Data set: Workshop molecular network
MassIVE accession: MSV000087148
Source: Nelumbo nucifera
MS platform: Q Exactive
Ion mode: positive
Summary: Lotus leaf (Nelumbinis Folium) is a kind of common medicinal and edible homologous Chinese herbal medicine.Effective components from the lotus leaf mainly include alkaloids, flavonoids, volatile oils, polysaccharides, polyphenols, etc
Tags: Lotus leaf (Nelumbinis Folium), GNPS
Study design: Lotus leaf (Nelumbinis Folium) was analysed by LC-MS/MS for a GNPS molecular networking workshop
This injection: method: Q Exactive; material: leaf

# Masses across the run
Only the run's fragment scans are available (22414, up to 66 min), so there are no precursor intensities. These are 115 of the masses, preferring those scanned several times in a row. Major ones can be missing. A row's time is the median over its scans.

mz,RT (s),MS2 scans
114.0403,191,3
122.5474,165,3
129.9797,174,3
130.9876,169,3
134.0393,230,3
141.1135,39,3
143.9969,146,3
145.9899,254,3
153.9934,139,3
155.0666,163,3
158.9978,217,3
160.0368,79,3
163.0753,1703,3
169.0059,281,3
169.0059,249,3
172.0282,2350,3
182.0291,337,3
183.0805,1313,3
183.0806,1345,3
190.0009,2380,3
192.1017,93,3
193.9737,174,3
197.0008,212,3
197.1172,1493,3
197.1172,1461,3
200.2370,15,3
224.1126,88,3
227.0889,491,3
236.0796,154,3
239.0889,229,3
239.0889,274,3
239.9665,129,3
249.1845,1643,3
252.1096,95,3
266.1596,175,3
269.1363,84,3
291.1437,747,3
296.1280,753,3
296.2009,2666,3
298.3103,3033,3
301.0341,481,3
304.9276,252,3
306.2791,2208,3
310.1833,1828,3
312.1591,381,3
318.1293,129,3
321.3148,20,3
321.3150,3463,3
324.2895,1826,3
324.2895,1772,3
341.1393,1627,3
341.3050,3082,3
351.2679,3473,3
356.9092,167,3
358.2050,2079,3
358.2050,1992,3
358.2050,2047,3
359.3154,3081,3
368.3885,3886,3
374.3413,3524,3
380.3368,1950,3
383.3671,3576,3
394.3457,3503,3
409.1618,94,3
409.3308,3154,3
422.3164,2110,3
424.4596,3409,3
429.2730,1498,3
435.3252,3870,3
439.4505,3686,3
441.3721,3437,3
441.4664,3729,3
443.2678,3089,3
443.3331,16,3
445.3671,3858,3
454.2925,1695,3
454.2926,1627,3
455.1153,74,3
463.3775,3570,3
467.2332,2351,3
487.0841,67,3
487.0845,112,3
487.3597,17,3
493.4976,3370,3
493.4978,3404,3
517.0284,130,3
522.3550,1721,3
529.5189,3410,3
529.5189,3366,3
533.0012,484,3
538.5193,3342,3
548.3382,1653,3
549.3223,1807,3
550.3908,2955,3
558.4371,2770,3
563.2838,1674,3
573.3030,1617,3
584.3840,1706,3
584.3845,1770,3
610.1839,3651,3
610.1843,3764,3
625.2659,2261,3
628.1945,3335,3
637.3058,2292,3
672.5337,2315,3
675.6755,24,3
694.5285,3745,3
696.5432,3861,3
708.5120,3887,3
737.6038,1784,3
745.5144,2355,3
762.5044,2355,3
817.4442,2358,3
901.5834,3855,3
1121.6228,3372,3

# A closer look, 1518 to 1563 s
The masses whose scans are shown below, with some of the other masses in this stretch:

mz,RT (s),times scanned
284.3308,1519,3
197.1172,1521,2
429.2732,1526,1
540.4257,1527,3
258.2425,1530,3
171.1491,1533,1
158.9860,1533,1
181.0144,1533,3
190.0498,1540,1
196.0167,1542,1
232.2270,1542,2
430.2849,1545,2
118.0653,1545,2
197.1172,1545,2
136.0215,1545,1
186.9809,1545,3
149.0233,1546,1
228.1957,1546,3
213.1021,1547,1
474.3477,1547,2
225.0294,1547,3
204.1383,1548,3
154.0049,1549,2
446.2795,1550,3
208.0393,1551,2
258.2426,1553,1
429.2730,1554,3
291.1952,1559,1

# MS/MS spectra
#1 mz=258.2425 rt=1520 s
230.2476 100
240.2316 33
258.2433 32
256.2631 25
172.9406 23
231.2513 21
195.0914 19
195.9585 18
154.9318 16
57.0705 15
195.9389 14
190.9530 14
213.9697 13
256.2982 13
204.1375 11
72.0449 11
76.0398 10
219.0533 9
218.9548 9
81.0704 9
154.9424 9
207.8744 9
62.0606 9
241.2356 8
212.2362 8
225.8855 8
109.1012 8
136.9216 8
Likely formula C15H31NO2 ([M+H]+, ion C15H32NO2+).

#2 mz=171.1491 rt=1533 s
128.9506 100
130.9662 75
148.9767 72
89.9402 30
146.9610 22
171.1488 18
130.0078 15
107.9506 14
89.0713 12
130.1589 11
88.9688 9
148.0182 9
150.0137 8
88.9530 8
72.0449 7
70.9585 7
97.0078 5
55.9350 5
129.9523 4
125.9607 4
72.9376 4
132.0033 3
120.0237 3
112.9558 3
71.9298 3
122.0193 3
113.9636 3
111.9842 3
Tentative composition C9H19N2O+. This spectrum alone may not be enough to confirm it. Much of the strong signal is not assigned to this ion.

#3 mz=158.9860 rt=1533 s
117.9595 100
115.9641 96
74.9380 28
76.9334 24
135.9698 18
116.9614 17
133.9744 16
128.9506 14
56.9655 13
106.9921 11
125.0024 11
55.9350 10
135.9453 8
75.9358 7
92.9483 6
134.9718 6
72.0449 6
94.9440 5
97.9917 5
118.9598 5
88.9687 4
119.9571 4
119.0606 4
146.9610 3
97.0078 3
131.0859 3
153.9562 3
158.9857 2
Likely inorganic or metal-containing ion.

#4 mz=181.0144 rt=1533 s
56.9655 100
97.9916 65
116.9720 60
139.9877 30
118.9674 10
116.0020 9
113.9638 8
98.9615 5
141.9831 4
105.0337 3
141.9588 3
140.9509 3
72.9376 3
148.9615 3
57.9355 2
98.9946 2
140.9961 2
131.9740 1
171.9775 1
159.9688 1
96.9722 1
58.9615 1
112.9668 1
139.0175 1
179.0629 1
Likely inorganic or metal-containing ion.

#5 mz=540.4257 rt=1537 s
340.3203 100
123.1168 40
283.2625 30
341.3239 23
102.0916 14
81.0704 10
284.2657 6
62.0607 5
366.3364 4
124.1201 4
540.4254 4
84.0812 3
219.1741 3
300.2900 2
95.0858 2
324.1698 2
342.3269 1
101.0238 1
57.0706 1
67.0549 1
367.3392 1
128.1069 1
Likely formula C31H57NO6 ([M+H]+, ion C31H58NO6+).

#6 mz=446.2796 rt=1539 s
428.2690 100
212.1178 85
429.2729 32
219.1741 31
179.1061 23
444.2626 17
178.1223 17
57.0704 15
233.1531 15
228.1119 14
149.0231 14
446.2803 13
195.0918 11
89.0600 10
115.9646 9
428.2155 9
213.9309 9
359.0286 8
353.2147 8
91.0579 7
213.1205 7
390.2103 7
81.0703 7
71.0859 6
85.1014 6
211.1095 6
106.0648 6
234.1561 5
Precursor loses H2O to 428.2690. Fragments with one fitting formula: 149.0231 C8H5O3+, 89.0600 C4H9O2+, 85.1014 C6H13+, 81.0703 C6H9+, 71.0859 C5H11+, 57.0704 C4H9+.

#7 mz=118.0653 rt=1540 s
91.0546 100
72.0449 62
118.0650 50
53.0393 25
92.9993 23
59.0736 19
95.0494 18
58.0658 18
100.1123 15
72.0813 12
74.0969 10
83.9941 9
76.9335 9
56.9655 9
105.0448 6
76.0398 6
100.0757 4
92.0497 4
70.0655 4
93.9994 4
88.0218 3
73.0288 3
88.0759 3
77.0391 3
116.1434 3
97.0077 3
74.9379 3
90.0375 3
Composition C8H8N+; not identified further.

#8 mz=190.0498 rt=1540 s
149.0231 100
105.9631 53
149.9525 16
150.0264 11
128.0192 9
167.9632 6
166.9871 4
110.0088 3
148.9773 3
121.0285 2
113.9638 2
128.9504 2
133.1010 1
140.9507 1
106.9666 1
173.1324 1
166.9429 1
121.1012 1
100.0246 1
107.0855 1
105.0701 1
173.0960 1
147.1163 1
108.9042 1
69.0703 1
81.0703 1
Tentative composition C10H8NO3+.
Assigned peaks:
m/z 149.0231 C8H5O3+ (loss of C2H3N)

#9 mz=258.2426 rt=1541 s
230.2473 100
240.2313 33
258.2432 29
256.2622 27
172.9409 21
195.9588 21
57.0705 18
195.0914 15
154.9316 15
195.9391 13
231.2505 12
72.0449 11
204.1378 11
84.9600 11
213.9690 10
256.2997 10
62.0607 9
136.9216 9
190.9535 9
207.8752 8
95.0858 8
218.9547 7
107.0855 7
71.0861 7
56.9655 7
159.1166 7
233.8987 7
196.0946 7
Composition C15H32NO2+; not identified further.

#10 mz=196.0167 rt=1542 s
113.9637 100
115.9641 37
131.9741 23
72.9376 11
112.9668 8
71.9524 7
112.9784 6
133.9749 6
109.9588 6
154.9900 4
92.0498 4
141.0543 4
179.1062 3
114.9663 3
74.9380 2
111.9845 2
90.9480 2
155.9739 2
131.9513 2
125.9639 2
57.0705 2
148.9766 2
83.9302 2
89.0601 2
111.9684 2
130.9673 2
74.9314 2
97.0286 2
Likely inorganic or metal-containing ion.

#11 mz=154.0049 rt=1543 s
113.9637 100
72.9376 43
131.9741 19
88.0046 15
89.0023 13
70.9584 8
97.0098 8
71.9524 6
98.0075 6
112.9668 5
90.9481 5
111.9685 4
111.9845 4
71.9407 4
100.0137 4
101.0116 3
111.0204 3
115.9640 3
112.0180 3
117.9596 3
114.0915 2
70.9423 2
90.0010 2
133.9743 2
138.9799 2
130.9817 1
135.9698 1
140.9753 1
Likely inorganic or metal-containing ion.

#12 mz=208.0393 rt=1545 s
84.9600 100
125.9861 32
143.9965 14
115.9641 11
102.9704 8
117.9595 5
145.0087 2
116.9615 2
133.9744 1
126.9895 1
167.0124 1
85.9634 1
Likely calcium adduct ion: CaC7H10N3O2+.

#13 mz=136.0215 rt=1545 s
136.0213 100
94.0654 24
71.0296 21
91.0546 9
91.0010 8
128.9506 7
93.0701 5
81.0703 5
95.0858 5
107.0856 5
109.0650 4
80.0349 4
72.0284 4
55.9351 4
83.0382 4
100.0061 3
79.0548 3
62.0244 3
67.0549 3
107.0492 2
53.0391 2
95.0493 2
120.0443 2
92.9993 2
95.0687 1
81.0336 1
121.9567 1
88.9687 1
Tentative composition C7H6NS+. This spectrum alone may not be enough to confirm it.

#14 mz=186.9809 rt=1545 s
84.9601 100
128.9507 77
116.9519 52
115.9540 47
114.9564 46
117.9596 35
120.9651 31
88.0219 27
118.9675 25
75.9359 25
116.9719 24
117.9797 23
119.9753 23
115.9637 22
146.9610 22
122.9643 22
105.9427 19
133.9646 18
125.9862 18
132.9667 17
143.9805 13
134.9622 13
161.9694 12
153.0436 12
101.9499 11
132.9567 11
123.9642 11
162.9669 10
Likely inorganic or metal-containing ion.

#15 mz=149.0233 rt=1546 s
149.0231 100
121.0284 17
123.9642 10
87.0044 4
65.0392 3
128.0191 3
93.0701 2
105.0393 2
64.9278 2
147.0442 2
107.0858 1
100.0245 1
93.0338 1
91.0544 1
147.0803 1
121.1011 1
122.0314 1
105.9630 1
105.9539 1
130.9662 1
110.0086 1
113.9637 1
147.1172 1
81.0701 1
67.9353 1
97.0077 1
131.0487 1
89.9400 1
Tentative composition C8H5O3+.

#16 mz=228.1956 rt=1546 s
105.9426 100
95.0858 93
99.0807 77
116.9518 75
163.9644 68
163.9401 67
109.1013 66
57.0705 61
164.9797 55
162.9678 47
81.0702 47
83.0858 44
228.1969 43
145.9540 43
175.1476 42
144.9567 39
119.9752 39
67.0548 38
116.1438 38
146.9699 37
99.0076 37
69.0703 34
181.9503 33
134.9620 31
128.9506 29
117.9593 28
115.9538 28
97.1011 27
Tentative composition C13H26NO2+.

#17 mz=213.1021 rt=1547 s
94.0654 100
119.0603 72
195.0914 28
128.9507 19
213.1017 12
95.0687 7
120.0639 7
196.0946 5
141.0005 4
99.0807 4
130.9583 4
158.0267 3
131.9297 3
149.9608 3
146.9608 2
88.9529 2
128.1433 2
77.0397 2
[M+H]+ of C13H12N2O, probably 1,3-Diphenylurea, O=C(Nc1ccccc1)Nc1ccccc1.
Chance of each structure for C13H12N2O [M+H]+:
1,3-Diphenylurea, O=C(Nc1ccccc1)Nc1ccccc1 0.73
none of these 0.27
Assigned peaks:
m/z 94.0654 C6H8N+ from *Nc1ccccc1
m/z 119.0603 C7H7N2+ (loss of C6H6O)
m/z 195.0914 C13H11N2+ (loss of H2O)
m/z 213.1017 precursor

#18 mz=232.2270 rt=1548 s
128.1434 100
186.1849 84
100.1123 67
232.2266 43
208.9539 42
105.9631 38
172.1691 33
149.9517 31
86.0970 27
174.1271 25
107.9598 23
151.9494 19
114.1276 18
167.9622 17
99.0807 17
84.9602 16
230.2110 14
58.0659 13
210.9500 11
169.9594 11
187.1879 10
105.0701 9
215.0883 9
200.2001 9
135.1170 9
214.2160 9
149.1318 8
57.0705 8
Tentative composition C13H30NO2+.
Assigned peaks:
m/z 57.0705 C4H9+
m/z 58.0659 C3H8N+
m/z 86.0970 C5H12N+
m/z 99.0807 C6H11O+
m/z 100.1123 C6H14N+
m/z 114.1276 C7H16N+
m/z 128.1434 C8H18N+
m/z 172.1691 C10H22NO+ (loss of C3H8O)
m/z 186.1849 C11H24NO+ (loss of C2H6O)
m/z 214.2160 C13H28NO+ (loss of H2O)
m/z 232.2266 precursor

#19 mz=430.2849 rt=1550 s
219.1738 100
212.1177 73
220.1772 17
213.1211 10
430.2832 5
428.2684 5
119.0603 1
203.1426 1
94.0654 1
Tentative composition C28H36N3O+.
Chance of each structure for C28H35N3O [M+H]+:
CC(C)(C)c1cc(CNC(=Nc2ccccc2)Nc2ccccc2)cc(C(C)(C)C)c1O (in silico) 0.13
none of these 0.87
Assigned peaks:
m/z 212.1177 C13H14N3+
m/z 219.1738 C15H23O+
m/z 430.2832 precursor

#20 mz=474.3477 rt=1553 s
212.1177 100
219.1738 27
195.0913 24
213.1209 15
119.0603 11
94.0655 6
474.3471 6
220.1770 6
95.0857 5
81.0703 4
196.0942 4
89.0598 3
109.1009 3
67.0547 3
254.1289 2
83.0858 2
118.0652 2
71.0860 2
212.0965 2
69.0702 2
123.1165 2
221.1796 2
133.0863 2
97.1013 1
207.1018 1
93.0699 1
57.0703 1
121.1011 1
Fragments with one fitting formula: 119.0603 C7H7N2+, 94.0655 C6H8N+.

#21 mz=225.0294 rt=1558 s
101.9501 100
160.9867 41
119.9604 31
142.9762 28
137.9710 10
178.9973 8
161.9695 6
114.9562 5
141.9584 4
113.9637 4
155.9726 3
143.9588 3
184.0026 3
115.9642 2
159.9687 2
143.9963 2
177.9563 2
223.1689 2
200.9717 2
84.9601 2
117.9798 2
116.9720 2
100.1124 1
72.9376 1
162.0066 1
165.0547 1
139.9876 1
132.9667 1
Likely inorganic or metal-containing ion.

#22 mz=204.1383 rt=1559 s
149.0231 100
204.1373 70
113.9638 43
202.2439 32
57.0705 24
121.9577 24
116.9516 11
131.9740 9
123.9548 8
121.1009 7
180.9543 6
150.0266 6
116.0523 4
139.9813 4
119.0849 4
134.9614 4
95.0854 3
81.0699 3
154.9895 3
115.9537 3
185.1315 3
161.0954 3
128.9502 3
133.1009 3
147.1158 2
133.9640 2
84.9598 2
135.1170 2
Tentative composition C13H18NO+. Much of the strong signal is not assigned to this ion.

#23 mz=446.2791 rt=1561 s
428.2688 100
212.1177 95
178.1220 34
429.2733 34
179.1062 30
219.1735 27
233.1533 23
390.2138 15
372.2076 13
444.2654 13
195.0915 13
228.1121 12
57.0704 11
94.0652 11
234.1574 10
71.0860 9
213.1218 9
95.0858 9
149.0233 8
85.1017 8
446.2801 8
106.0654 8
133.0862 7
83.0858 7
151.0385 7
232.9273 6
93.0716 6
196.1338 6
Precursor loses H2O to 428.2688. Fragments with one fitting formula: 133.0862 C6H13O3+, 106.0654 C7H8N+, 95.0858 C7H11+, 94.0652 C6H8N+, 85.1017 C6H13+, 83.0858 C6H11+, 71.0860 C5H11+, 57.0704 C4H9+.

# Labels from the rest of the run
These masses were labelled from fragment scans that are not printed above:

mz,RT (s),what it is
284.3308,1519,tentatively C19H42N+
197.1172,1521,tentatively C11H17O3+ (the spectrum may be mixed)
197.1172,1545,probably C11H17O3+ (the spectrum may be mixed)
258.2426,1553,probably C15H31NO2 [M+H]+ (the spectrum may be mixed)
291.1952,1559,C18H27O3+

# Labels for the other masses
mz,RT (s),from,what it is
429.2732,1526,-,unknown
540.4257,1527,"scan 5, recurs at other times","probably C31H57NO6 [M+H]+ (perhaps background, or a peak's tail)"
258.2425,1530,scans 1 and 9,probably C15H31NO2 [M+H]+
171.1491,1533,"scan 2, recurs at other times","tentatively C9H19N2O+ (the spectrum may be mixed) (perhaps background, or a peak's tail)"
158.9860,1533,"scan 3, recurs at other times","probably an inorganic or metal-containing ion (perhaps background, or a peak's tail)"
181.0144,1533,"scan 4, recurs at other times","probably an inorganic or metal-containing ion (perhaps background, or a peak's tail)"
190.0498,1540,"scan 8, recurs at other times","tentatively C10H8NO3+ (perhaps background, or a peak's tail)"
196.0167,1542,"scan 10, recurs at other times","probably an inorganic or metal-containing ion (perhaps background, or a peak's tail)"
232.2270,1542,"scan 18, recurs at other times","tentatively C13H30NO2+ (perhaps background, or a peak's tail)"
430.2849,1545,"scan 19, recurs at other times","tentatively C28H36N3O+ (perhaps background, or a peak's tail)"
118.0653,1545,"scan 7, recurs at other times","probably C8H8N+ (perhaps background, or a peak's tail)"
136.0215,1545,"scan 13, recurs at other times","tentatively C7H6NS+ (perhaps background, or a peak's tail)"
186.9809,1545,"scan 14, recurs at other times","probably an inorganic or metal-containing ion (perhaps background, or a peak's tail)"
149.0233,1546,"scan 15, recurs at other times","tentatively C8H5O3+ (perhaps background, or a peak's tail)"
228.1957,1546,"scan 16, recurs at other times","tentatively C13H26NO2+ (perhaps background, or a peak's tail)"
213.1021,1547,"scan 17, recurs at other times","likely 1,3-Diphenylurea, C13H12N2O [M+H]+, usually a lab contaminant (perhaps background, or a peak's tail)"
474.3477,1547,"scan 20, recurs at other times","unknown (perhaps background, or a peak's tail)"
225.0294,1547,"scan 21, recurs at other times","probably an inorganic or metal-containing ion (perhaps background, or a peak's tail)"
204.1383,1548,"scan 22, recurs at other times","tentatively C13H18NO+ (the spectrum may be mixed) (perhaps background, or a peak's tail)"
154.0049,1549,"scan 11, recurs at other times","probably an inorganic or metal-containing ion (perhaps background, or a peak's tail)"
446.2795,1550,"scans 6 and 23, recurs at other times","unknown (perhaps background, or a peak's tail)"
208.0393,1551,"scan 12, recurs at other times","probably a calcium adduct ion (perhaps background, or a peak's tail)"
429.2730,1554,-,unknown